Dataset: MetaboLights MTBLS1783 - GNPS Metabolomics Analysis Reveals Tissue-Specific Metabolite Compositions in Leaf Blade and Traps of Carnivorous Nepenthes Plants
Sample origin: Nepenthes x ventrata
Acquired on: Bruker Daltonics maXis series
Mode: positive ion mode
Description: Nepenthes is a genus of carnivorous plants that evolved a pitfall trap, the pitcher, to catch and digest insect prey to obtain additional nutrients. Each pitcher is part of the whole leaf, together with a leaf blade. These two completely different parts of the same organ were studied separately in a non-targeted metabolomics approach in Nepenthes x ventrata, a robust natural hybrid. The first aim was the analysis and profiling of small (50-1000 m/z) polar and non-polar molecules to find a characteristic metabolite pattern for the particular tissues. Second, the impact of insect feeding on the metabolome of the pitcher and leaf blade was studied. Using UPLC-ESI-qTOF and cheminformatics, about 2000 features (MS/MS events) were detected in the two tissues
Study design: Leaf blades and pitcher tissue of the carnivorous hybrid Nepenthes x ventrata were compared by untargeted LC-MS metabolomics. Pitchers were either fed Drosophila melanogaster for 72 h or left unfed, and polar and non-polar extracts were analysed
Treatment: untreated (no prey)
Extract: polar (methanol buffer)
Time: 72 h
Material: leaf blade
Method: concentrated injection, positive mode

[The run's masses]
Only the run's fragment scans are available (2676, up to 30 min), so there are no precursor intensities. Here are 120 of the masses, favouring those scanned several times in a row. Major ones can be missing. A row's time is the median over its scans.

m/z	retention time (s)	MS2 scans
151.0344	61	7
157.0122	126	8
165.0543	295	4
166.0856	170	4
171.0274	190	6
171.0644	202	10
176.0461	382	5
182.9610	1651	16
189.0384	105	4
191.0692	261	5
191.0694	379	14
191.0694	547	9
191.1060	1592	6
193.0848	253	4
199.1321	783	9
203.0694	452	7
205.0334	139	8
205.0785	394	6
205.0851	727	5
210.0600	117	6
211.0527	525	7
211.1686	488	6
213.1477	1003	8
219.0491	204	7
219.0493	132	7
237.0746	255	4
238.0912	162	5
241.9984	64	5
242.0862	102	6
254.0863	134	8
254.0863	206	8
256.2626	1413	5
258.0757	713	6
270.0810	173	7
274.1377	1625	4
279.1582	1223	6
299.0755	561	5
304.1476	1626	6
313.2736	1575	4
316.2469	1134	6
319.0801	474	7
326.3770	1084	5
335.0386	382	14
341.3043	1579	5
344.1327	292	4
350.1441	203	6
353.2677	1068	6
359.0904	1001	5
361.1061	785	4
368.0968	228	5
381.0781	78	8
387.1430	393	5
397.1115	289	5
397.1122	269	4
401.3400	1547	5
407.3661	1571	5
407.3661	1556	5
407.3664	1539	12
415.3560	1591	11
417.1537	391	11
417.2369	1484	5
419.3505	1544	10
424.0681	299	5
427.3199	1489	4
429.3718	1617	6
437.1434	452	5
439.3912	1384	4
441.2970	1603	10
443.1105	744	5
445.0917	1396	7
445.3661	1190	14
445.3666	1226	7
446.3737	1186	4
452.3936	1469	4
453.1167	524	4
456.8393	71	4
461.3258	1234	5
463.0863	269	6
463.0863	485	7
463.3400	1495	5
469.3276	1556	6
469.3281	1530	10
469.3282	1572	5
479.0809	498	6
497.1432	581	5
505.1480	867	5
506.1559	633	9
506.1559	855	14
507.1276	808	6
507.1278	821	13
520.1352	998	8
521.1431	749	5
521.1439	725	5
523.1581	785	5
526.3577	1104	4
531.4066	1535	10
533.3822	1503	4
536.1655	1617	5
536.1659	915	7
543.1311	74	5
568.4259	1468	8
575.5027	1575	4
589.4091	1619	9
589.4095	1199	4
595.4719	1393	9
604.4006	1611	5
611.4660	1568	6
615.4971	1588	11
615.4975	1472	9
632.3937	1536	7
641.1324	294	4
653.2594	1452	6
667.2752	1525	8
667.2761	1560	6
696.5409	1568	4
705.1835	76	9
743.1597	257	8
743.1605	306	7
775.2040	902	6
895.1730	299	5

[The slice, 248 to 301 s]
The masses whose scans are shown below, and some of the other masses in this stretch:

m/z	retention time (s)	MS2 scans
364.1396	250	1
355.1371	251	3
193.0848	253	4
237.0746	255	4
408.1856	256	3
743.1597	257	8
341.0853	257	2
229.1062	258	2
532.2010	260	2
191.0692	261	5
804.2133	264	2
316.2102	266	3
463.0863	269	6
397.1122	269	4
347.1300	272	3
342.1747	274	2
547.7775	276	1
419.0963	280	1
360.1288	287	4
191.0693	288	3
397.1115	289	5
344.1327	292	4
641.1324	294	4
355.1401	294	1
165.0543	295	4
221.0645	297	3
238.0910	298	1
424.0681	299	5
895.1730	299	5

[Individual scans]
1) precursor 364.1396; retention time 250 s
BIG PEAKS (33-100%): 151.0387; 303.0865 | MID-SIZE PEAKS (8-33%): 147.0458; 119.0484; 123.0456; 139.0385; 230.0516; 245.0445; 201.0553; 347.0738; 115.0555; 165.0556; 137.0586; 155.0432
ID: Ion formula probably C18H22NO7+. This scan alone may not settle the call.
Fragment ions:
  119.0484 C8H7O+
  137.0586 C8H9O2+
  139.0385 C7H7O3+
  151.0387 C8H7O3+
  201.0553 C12H9O3+
  245.0445 C13H9O5+
  303.0865 C16H15O6+ (loss of C2H7NO)

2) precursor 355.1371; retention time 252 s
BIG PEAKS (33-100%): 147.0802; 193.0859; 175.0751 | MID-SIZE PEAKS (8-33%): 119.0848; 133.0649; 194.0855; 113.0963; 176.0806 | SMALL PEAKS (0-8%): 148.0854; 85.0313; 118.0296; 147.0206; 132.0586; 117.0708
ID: C17H23O8+; most likely C17H22O8 as [M+H]+. No structure assigned.
Possible structures for C17H22O8 [M+H]+ (probability):
  CC1CC(=O)c2c(O)cccc2C1OC1OC(CO)C(O)C(O)C1O 0.10
  Cc1ccc(OC2OC(CO)C(O)C(O)C2O)c2c1CC(C)OC2=O (in silico) 0.03
  something else 0.87
Fragment ions:
  113.0963 C7H13O+
  119.0848 C9H11+
  133.0649 C9H9O+
  147.0802 C10H11O+
  175.0751 C11H11O2+
  193.0859 C11H13O3+

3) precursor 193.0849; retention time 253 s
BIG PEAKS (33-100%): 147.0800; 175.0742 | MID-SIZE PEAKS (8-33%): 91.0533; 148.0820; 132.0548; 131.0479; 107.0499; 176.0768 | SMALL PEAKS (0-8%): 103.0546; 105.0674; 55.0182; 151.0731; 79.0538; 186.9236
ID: Ion formula C11H13O3+; adduct and structure open. This scan alone may not settle the call.
Fragment ions:
  55.0182 C3H3O+
  79.0538 C6H7+
  91.0533 C7H7+
  103.0546 C8H7+ (loss of C3H6O3)
  107.0499 C7H7O+ (loss of C4H6O2)
  147.0800 C10H11O+ (loss of CH2O2)
  175.0742 C11H11O2+ (loss of H2O)

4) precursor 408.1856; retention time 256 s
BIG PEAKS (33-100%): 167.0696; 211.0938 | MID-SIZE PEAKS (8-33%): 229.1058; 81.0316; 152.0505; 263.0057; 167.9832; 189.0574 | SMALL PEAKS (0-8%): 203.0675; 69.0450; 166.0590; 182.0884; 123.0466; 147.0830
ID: Ion formula probably C17H30NO10+.
Possible structures for C17H26O10 [M+NH4]+ (probability):
  COc1cc(CC(O)COC2OC(CO)C(O)C(O)C2O)cc(OC)c1O 0.08
  Todatriol glucoside, COc1cc(CC(O)COC2OC(CO)C(O)C(O)C2O)cc(O)c1OC 0.06
  CC(=O)OC1(C)CC(O)C2C(O)=COC(OC3OC(CO)CC(O)C3O)C21 0.03
  something else 0.83
Fragment ions:
  167.0696 C9H11O3+
  229.1058 C11H17O5+

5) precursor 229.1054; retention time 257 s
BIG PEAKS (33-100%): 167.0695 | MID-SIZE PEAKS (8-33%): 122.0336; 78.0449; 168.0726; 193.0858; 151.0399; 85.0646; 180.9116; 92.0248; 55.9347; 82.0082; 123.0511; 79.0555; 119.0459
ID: C11H17O5+; most likely C11H16O5 as [M+H]+. No structure assigned. This scan alone may not settle the call.
Possible structures for C11H16O5 [M+H]+ (probability):
  3-(4-hydroxy-3,5-dimethoxyphenyl)propane-1,2-diol, COc1cc(CC(O)CO)cc(OC)c1O 0.44
  something else 0.56
Fragment ions:
  85.0646 C5H9O+
  92.0248 C6H4O+•
  167.0695 C9H11O3+ (loss of C2H6O2)
  193.0858 C11H13O3+ (loss of 2 H2O)

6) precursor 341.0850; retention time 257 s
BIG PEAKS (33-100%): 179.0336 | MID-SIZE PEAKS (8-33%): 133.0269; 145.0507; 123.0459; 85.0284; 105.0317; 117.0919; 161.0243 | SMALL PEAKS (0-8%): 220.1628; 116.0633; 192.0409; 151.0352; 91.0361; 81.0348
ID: Ion formula C15H17O9+; adduct and structure open. This scan alone may not settle the call.
Possible structures for C15H16O9 [M+H]+ (probability):
  Esculin, O=c1ccc2cc(OC3OC(CO)C(O)C(O)C3O)c(O)cc2o1 0.13
  O=c1ccc2c(O)cc(OC3OC(CO)C(O)C(O)C3O)cc2o1 0.07
  Daphnin, O=c1ccc2ccc(OC3OC(CO)C(O)C(O)C3O)c(O)c2o1 0.06
  something else 0.74
Fragment ions:
  85.0284 C4H5O2+
  179.0336 C9H7O4+

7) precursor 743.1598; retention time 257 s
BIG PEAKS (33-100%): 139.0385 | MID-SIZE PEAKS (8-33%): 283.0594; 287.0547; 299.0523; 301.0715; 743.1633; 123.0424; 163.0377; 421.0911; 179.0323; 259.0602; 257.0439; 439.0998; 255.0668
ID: Ion formula probably C35H35O16S+. This scan alone may not settle the call.
Fragment ions:
  139.0385 C7H7O3+
  257.0439 C14H9O5+
  259.0602 C14H11O5+
  283.0594 C16H11O5+
  287.0547 C15H11O6+
  299.0523 C20H11OS+
  301.0715 C16H13O6+
  421.0911 C23H17O8+
  743.1633 C35H35O16S+ precursor

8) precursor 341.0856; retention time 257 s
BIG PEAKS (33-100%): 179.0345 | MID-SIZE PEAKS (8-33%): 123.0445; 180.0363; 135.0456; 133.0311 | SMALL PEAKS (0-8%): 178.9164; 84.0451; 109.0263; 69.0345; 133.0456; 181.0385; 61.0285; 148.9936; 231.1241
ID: Likely Esculin, O=c1ccc2cc(OC3OC(CO)C(O)C(O)C3O)c(O)cc2o1 or a close isomer (C15H16O9, [M+H]+). Likely class: Coumarins and derivatives. This scan alone may not settle the call.
Fragment ions:
  61.0285 C2H5O2+
  123.0445 C7H7O2+
  179.0345 C9H7O4+

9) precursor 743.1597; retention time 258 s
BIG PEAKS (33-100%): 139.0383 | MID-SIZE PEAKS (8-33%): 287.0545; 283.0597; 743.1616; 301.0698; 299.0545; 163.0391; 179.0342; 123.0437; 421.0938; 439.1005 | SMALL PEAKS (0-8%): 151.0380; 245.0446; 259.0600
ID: Ion formula probably C35H35O16S+. This scan alone may not settle the call.
Fragment ions:
  123.0437 C7H7O2+
  139.0383 C7H7O3+
  151.0380 C8H7O3+
  163.0391 C9H7O3+
  179.0342 C9H7O4+
  245.0446 C13H9O5+
  259.0600 C14H11O5+
  283.0597 C16H11O5+
  287.0545 C15H11O6+
  299.0545 C16H11O6+
  301.0698 C16H13O6+
  421.0938 C20H21O8S+
  743.1616 C35H35O16S+ precursor

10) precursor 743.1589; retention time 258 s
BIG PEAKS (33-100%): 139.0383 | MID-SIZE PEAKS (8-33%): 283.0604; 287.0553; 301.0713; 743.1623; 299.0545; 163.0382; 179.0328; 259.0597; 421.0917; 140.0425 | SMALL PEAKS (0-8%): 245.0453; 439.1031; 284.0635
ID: Ion formula probably C35H35O16S+. This scan alone may not settle the call.
Fragment ions:
  139.0383 C7H7O3+
  163.0382 C9H7O3+
  179.0328 C9H7O4+
  245.0453 C13H9O5+
  259.0597 C14H11O5+
  283.0604 C16H11O5+
  287.0553 C15H11O6+
  299.0545 C16H11O6+
  301.0713 C16H13O6+
  421.0917 C23H17O8+
  743.1623 C35H35O16S+ precursor

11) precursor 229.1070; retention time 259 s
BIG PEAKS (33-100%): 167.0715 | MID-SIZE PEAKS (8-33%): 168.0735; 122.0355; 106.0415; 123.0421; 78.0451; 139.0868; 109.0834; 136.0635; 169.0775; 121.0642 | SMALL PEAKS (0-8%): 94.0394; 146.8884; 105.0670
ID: Ion formula C11H17O5+; adduct and structure open. This scan alone may not settle the call.

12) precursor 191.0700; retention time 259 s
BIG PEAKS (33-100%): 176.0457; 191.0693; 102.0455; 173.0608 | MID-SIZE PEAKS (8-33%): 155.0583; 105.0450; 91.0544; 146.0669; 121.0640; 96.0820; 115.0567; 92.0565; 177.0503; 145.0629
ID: Ion formula C11H11O3+; adduct and structure open. This scan alone may not settle the call.

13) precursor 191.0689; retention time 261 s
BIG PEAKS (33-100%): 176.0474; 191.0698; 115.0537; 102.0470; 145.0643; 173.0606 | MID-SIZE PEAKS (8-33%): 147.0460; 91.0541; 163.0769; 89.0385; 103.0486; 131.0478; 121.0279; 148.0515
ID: Ion formula C11H11O3+; adduct and structure open. This scan alone may not settle the call.
Fragment ions:
  89.0385 C7H5+
  91.0541 C7H7+
  102.0470 C8H6+•
  115.0537 C9H7+ (loss of C2H4O3)
  121.0279 C7H5O2+ (loss of C4H6O)
  145.0643 C10H9O+ (loss of CH2O2)
  176.0474 C10H8O3+•
  191.0698 C11H11O3+ precursor

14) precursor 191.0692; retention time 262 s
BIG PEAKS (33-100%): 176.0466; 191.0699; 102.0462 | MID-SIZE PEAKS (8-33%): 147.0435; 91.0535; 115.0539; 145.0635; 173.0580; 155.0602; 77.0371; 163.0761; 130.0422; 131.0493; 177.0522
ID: Ion formula C11H11O3+; adduct and structure open. This scan alone may not settle the call.
Fragment ions:
  91.0535 C7H7+
  102.0462 C8H6+•
  115.0539 C9H7+ (loss of C2H4O3)
  131.0493 C9H7O+ (loss of C2H4O2)
  147.0435 C9H7O2+ (loss of C2H4O)
  163.0761 C10H11O2+ (loss of CO)
  176.0466 C10H8O3+•
  191.0699 C11H11O3+ precursor

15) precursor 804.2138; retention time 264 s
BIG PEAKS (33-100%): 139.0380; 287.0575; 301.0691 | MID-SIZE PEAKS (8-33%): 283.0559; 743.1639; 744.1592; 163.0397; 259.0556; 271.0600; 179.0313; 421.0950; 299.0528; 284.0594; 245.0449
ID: Ion formula probably C33H42NO22+.
Fragment ions:
  139.0380 C7H7O3+
  163.0397 C9H7O3+
  245.0449 C13H9O5+
  271.0600 C15H11O5+
  301.0691 C16H13O6+
  421.0950 C26H15NO5+•
  743.1639 C31H35O21+ (loss of C2H7NO)
  744.1592 C30H34NO21+ (loss of C3H8O)

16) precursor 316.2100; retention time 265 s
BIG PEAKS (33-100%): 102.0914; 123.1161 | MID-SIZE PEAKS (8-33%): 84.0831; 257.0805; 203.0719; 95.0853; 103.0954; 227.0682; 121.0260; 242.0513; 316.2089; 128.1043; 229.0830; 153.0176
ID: Ion formula C16H30NO5+; adduct and structure open. This scan alone may not settle the call.

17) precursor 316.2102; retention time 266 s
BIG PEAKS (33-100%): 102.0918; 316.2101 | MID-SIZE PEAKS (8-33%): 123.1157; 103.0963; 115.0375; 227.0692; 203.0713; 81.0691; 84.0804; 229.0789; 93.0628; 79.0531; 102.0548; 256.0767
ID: Ion formula probably C16H30NO5+.
Fragment ions:
  81.0691 C6H9+
  84.0804 C5H10N+
  102.0548 C4H8NO2+
  102.0918 C5H12NO+
  123.1157 C9H15+
  316.2101 C16H30NO5+ precursor

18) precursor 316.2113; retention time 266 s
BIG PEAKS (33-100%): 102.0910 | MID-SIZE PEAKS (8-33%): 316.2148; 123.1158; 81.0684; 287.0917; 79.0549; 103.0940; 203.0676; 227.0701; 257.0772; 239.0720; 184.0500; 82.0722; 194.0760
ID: Ion formula probably C16H30NO5+.
Fragment ions:
  79.0549 C6H7+
  102.0910 C5H12NO+
  123.1158 C9H15+
  316.2148 C16H30NO5+ precursor

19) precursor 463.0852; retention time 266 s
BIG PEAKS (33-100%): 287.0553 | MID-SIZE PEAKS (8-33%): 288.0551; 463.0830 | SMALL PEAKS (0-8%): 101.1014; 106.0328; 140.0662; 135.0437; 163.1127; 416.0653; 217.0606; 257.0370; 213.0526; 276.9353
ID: [M+H]+ of C21H18O12; a weak lead is Scutellarein-7-glucuronide, O=C(O)C1OC(Oc2cc3oc(-c4ccc(O)cc4)cc(=O)c3c(O)c2O)C(O)C(O)C1O or something close to it. Likely class: Flavonoids. This scan alone may not settle the call.
Possible structures (probability):
  Scutellarein-7-glucuronide, O=C(O)C1OC(Oc2cc3oc(-c4ccc(O)cc4)cc(=O)c3c(O)c2O)C(O)C(O)C1O as [M+H]+ 0.26
  O=C(O)C1OC(Oc2cc3c(O)cc(O)cc3[o+]c2-c2ccc(O)c(O)c2)C(O)C(O)C1O as [M]+ 0.12
  O=C(O)C1OC(Oc2cc(O)c3cc(O)c(-c4ccc(O)c(O)c4)[o+]c3c2)C(O)C(O)C1O as [M]+ 0.07
  O=C(O)C1OC(Oc2cc(-c3[o+]c4cc(O)cc(O)c4cc3O)ccc2O)C(O)C(O)C1O as [M]+ 0.05
  Luteolin 3'-o-glucuronide, O=C(O)C1OC(Oc2cc(-c3cc(=O)c4c(O)cc(O)cc4o3)ccc2O)C(O)C(O)C1O as [M+H]+ 0.03
  something else 0.47
Fragment ions:
  135.0437 C8H7O2+
  287.0553 C15H11O6+
  463.0830 C21H19O12+ precursor

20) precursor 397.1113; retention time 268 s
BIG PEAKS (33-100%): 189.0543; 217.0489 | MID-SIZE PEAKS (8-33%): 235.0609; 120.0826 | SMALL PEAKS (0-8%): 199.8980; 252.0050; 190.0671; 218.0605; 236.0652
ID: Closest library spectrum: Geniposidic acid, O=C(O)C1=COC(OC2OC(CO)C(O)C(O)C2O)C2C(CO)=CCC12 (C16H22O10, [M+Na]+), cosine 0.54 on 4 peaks; too weak to name it. Formula: undetermined. Precursor loses C6H10O5 to 235.0609, C6H12O6 to 217.0489.

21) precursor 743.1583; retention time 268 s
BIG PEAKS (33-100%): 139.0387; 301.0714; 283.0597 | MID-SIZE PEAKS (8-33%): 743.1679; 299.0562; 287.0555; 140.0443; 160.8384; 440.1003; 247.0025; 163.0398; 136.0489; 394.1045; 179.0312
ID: Ion formula probably C35H35O16S+. This scan alone may not settle the call.
Fragment ions:
  139.0387 C7H7O3+
  283.0597 C16H11O5+
  287.0555 C15H11O6+
  301.0714 C16H13O6+
  394.1045 C22H18O7+•
  743.1679 C35H35O16S+ precursor

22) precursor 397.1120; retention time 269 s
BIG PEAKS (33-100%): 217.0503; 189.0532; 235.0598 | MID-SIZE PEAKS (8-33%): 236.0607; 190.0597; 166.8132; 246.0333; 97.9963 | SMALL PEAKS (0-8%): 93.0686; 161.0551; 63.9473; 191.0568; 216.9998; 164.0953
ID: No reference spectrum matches. Formula: undetermined. Precursor loses C6H10O5 to 235.0598, C6H12O6 to 217.0503.

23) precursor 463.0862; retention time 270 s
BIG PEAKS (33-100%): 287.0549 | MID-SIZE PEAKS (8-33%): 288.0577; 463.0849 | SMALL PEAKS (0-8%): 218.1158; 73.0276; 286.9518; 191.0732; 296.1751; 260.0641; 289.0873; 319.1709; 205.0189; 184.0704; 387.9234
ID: [M+H]+ of C21H18O12; a weak lead is Scutellarein-7-glucuronide, O=C(O)C1OC(Oc2cc3oc(-c4ccc(O)cc4)cc(=O)c3c(O)c2O)C(O)C(O)C1O or something close to it. This scan alone may not settle the call.
Possible structures (probability):
  Scutellarein-7-glucuronide, O=C(O)C1OC(Oc2cc3oc(-c4ccc(O)cc4)cc(=O)c3c(O)c2O)C(O)C(O)C1O as [M+H]+ 0.26
  O=C(O)C1OC(Oc2cc3c(O)cc(O)cc3[o+]c2-c2ccc(O)c(O)c2)C(O)C(O)C1O as [M]+ 0.12
  O=C(O)C1OC(Oc2cc(O)c3cc(O)c(-c4ccc(O)c(O)c4)[o+]c3c2)C(O)C(O)C1O as [M]+ 0.07
  O=C(O)C1OC(Oc2cc(-c3[o+]c4cc(O)cc(O)c4cc3O)ccc2O)C(O)C(O)C1O as [M]+ 0.05
  Luteolin 3'-o-glucuronide, O=C(O)C1OC(Oc2cc(-c3cc(=O)c4c(O)cc(O)cc4o3)ccc2O)C(O)C(O)C1O as [M+H]+ 0.03
  something else 0.47
Fragment ions:
  287.0549 C15H11O6+
  463.0849 C21H19O12+ precursor

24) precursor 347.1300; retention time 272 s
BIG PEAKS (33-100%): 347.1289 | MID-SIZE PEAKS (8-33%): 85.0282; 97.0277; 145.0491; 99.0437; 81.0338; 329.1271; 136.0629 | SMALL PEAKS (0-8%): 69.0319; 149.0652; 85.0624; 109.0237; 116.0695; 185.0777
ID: C13H24NaO9+; most likely C13H24O9 as [M+Na]+. No structure assigned.
Possible structures for C13H24O9 [M+Na]+ (probability):
  CC1OC(C)C(OC2OC(CO)C(O)C(O)C2O)C(O)C1O 0.05
  CC1OC(CO)C(OC2OC(CO)C(O)C(O)C2O)CC1O 0.04
  CCC1OC(OC2CC(O)C(O)C(CO)O2)C(O)C(O)C1O 0.03
  something else 0.88
Fragment ions:
  69.0319 C2H6NaO+
  81.0338 C5H5O+
  85.0282 C4H5O2+
  97.0277 C5H5O2+
  99.0437 C5H7O2+
  145.0491 C6H9O4+
  185.0777 C7H14NaO4+
  347.1289 C13H24NaO9+ precursor

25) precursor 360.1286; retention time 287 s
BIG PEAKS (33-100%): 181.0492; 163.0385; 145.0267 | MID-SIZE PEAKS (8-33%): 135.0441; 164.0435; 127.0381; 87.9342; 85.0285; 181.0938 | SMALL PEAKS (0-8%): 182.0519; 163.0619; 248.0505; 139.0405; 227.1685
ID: Likely Glucocaffeic acid, O=C(O)C=Cc1ccc(OC2OC(CO)C(O)C(O)C2O)c(O)c1 or a close isomer (C15H18O9, [M+NH4]+). Likely class: Organooxygen compounds.
Possible structures for C15H18O9 [M+NH4]+ (probability):
  Glucocaffeic acid, O=C(O)C=Cc1ccc(OC2OC(CO)C(O)C(O)C2O)c(O)c1 0.22
  Caffeic acid 3-glucoside, O=C(O)C=Cc1ccc(O)c(OC2OC(CO)C(O)C(O)C2O)c1 0.21
  Caffeic acid hexoside, O=C(C=Cc1ccc(O)c(O)c1)OC1OC(CO)C(O)C(O)C1O 0.11
  something else 0.46
Fragment ions:
  85.0285 C4H5O2+
  127.0381 C6H7O3+
  135.0441 C8H7O2+
  163.0385 C9H7O3+
  181.0492 C9H9O4+

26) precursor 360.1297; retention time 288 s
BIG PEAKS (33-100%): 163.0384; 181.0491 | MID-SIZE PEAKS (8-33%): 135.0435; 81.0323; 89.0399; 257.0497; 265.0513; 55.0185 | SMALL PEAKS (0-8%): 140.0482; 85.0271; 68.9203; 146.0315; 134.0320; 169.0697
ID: Ion formula probably C15H22NO9+. This scan alone may not settle the call.
Possible structures for C15H18O9 [M+NH4]+ (probability):
  Caffeic acid hexoside, O=C(C=Cc1ccc(O)c(O)c1)OC1OC(CO)C(O)C(O)C1O 0.21
  Glucocaffeic acid, O=C(O)C=Cc1ccc(OC2OC(CO)C(O)C(O)C2O)c(O)c1 0.13
  Caffeic acid 3-glucoside, O=C(O)C=Cc1ccc(O)c(OC2OC(CO)C(O)C(O)C2O)c1 0.12
  something else 0.54
Fragment ions:
  55.0185 C3H3O+
  135.0435 C8H7O2+
  163.0384 C9H7O3+
  169.0697 C5H13O6+
  181.0491 C9H9O4+

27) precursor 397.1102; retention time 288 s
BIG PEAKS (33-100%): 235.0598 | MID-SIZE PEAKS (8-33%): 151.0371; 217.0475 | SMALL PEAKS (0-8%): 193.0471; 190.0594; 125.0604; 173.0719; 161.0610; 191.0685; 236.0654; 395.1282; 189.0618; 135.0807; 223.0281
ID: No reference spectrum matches. Formula: undetermined. Precursor loses C6H10O5 to 235.0598, C6H12O6 to 217.0475.

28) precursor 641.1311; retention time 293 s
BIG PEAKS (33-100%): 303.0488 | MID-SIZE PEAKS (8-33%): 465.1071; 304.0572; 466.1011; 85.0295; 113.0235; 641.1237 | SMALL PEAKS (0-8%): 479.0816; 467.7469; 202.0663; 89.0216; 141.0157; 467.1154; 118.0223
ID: C27H29O18+; most likely C27H28O18 as [M+H]+. No structure assigned. This scan alone may not settle the call.
Possible structures for C27H28O18 [M+H]+ (probability):
  Nelumboside, O=C(O)C1OC(Oc2c(-c3ccc(O)c(O)c3)oc3cc(O)cc(O)c3c2=O)C(O)C(O)C1OC1OC(CO)C(O)C(O)C1O 0.04
  O=C(O)C1OC(Oc2ccc(-c3oc4cc(O)cc(O)c4c(=O)c3OC3OC(C(O)CO)C(O)C3O)cc2O)C(O)C(O)C1O 0.03
  O=C(O)C1OC(Oc2cc(O)c3c(=O)c(OC4OC(C(O)CO)C(O)C4O)c(-c4ccc(O)c(O)c4)oc3c2)C(O)C(O)C1O 0.03
  something else 0.90
Fragment ions:
  113.0235 C5H5O3+
  303.0488 C15H11O7+
  304.0572 C15H12O7+•
  479.0816 C21H19O13+

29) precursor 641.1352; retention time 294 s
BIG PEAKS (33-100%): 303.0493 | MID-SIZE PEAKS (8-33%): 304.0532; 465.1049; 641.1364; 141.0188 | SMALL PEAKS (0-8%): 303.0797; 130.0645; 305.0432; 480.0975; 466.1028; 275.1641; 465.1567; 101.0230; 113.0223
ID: C27H29O18+; most likely C27H28O18 as [M+H]+. No structure assigned. This scan alone may not settle the call.
Possible structures for C27H28O18 [M+H]+ (probability):
  Nelumboside, O=C(O)C1OC(Oc2c(-c3ccc(O)c(O)c3)oc3cc(O)cc(O)c3c2=O)C(O)C(O)C1OC1OC(CO)C(O)C(O)C1O 0.04
  O=C(O)C1OC(Oc2ccc(-c3oc4cc(O)cc(O)c4c(=O)c3OC3OC(C(O)CO)C(O)C3O)cc2O)C(O)C(O)C1O 0.03
  O=C(O)C1OC(Oc2cc(O)c3c(=O)c(OC4OC(C(O)CO)C(O)C4O)c(-c4ccc(O)c(O)c4)oc3c2)C(O)C(O)C1O 0.03
  something else 0.90
Fragment ions:
  141.0188 C6H5O4+
  303.0493 C15H11O7+
  641.1364 C27H29O18+ precursor

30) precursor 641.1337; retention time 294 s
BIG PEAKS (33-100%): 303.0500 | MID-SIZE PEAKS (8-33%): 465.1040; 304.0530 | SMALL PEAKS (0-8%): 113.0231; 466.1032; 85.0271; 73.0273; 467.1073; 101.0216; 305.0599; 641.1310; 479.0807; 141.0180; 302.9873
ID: [M+H]+ of C27H28O18; a weak lead is Nelumboside, O=C(O)C1OC(Oc2c(-c3ccc(O)c(O)c3)oc3cc(O)cc(O)c3c2=O)C(O)C(O)C1OC1OC(CO)C(O)C(O)C1O or something close to it. Likely class: Flavonoids.
Fragment ions:
  73.0273 C3H5O2+
  113.0231 C5H5O3+
  303.0500 C15H11O7+
  465.1040 C21H21O12+
  641.1310 C27H29O18+ precursor

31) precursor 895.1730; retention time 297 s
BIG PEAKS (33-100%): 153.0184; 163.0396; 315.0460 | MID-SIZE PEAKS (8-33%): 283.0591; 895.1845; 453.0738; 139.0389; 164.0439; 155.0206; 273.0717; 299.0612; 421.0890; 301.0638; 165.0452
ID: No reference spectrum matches. Formula: undetermined. Small ions: 139.0389 C7H7O3+.

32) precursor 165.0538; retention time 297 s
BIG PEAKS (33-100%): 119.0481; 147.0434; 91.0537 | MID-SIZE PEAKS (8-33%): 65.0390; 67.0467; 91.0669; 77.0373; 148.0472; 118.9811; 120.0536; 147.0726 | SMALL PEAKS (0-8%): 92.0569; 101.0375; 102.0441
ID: Ion formula C9H9O3+; adduct and structure open. Likely class: Cinnamic acids and derivatives. This scan alone may not settle the call.
Fragment ions:
  65.0390 C5H5+
  91.0537 C7H7+ (loss of C2H2O3)
  101.0375 C8H5+ (loss of CH2O2 + H2O)
  119.0481 C8H7O+ (loss of CH2O2)
  147.0434 C9H7O2+ (loss of H2O)

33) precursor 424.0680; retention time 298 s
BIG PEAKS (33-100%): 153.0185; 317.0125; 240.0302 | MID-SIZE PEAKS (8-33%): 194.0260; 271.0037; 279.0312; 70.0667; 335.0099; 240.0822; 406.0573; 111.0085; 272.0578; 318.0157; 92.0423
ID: C18H18NO9S+; most likely C18H17NO9S as [M+H]+. No structure assigned. This scan alone may not settle the call.
Possible structures for C18H17NO9S [M+H]+ (probability):
  NC(CSc1c(C2Oc3cc(O)cc(O)c3C(=O)C2O)ccc(O)c1O)C(=O)O (in silico) 0.10
  NC(CSc1cc(C2Oc3cc(O)cc(O)c3C(=O)C2O)cc(O)c1O)C(=O)O (in silico) 0.03
  something else 0.87
Fragment ions:
  111.0085 C5H3O3+
  153.0185 C7H5O4+
  194.0260 C9H8NO2S+
  272.0578 C11H14NO5S+
  279.0312 C13H11O5S+
  317.0125 C15H9O6S+
  335.0099 C14H9NO7S+•
  406.0573 C18H16NO8S+ (loss of H2O)

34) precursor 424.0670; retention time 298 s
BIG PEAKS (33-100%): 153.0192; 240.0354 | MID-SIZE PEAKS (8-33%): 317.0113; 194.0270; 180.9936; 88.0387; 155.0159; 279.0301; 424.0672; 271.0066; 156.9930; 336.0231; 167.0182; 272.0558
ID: C18H18NO9S+; most likely C18H17NO9S as [M+H]+. No structure assigned.
Possible structures for C18H17NO9S [M+H]+ (probability):
  NC(CSc1c(C2Oc3cc(O)cc(O)c3C(=O)C2O)ccc(O)c1O)C(=O)O (in silico) 0.11
  NC(CSc1cc(C2Oc3cc(O)cc(O)c3C(=O)C2O)cc(O)c1O)C(=O)O (in silico) 0.03
  something else 0.86
Fragment ions:
  88.0387 C3H6NO2+
  155.0159 C7H7O2S+
  167.0182 C4H7O7+
  194.0270 C9H8NO2S+
  240.0354 C6H10NO9+
  317.0113 C15H9O6S+
  424.0672 C18H18NO9S+ precursor

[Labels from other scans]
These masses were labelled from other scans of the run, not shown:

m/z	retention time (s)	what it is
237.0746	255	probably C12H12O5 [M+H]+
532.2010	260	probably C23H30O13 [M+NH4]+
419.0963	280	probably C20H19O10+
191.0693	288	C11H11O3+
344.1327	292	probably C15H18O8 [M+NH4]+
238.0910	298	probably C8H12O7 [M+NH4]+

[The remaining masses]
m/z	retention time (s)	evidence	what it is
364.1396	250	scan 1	tentatively C18H22NO7+
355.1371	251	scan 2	probably C17H22O8 [M+H]+
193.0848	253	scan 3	probably C11H13O3+
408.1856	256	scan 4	tentatively C17H30NO10+
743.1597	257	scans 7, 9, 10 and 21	tentatively C35H35O16S+
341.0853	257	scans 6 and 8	likely Esculin or an isomer, C15H16O9 [M+H]+
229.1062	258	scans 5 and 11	probably C11H16O5 [M+H]+
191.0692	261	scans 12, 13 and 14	probably C11H11O3+
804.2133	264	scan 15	tentatively C33H42NO22+
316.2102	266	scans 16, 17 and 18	probably C16H30NO5+
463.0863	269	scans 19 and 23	tentatively Scutellarein-7-glucuronide or an isomer, C21H18O12 [M+H]+
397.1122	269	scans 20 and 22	no label
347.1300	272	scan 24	probably C13H24O9 [M+Na]+
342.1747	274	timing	probably [M+NH4]+ of the molecule that gives 347.1300 (C13H24O9)
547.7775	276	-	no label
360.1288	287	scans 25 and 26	likely Glucocaffeic acid or an isomer, C15H18O9 [M+NH4]+
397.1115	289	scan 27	no label
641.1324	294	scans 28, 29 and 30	tentatively Nelumboside or an isomer, C27H28O18 [M+H]+
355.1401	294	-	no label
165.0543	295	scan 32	probably C9H9O3+
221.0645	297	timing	probably [M+H]+ of the molecule that gives 238.0910 (C8H12O7)
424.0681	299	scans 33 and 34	probably C18H17NO9S [M+H]+
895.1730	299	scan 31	no label

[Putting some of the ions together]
- At 272 s, 2 masses probably come from one molecule, C13H24O9: 347.1300 [M+Na]+ and 342.1747 [M+NH4]+.
- At 298 s, 2 masses probably come from one molecule, C8H12O7: 238.0910 [M+NH4]+ and 221.0645 [M+H]+.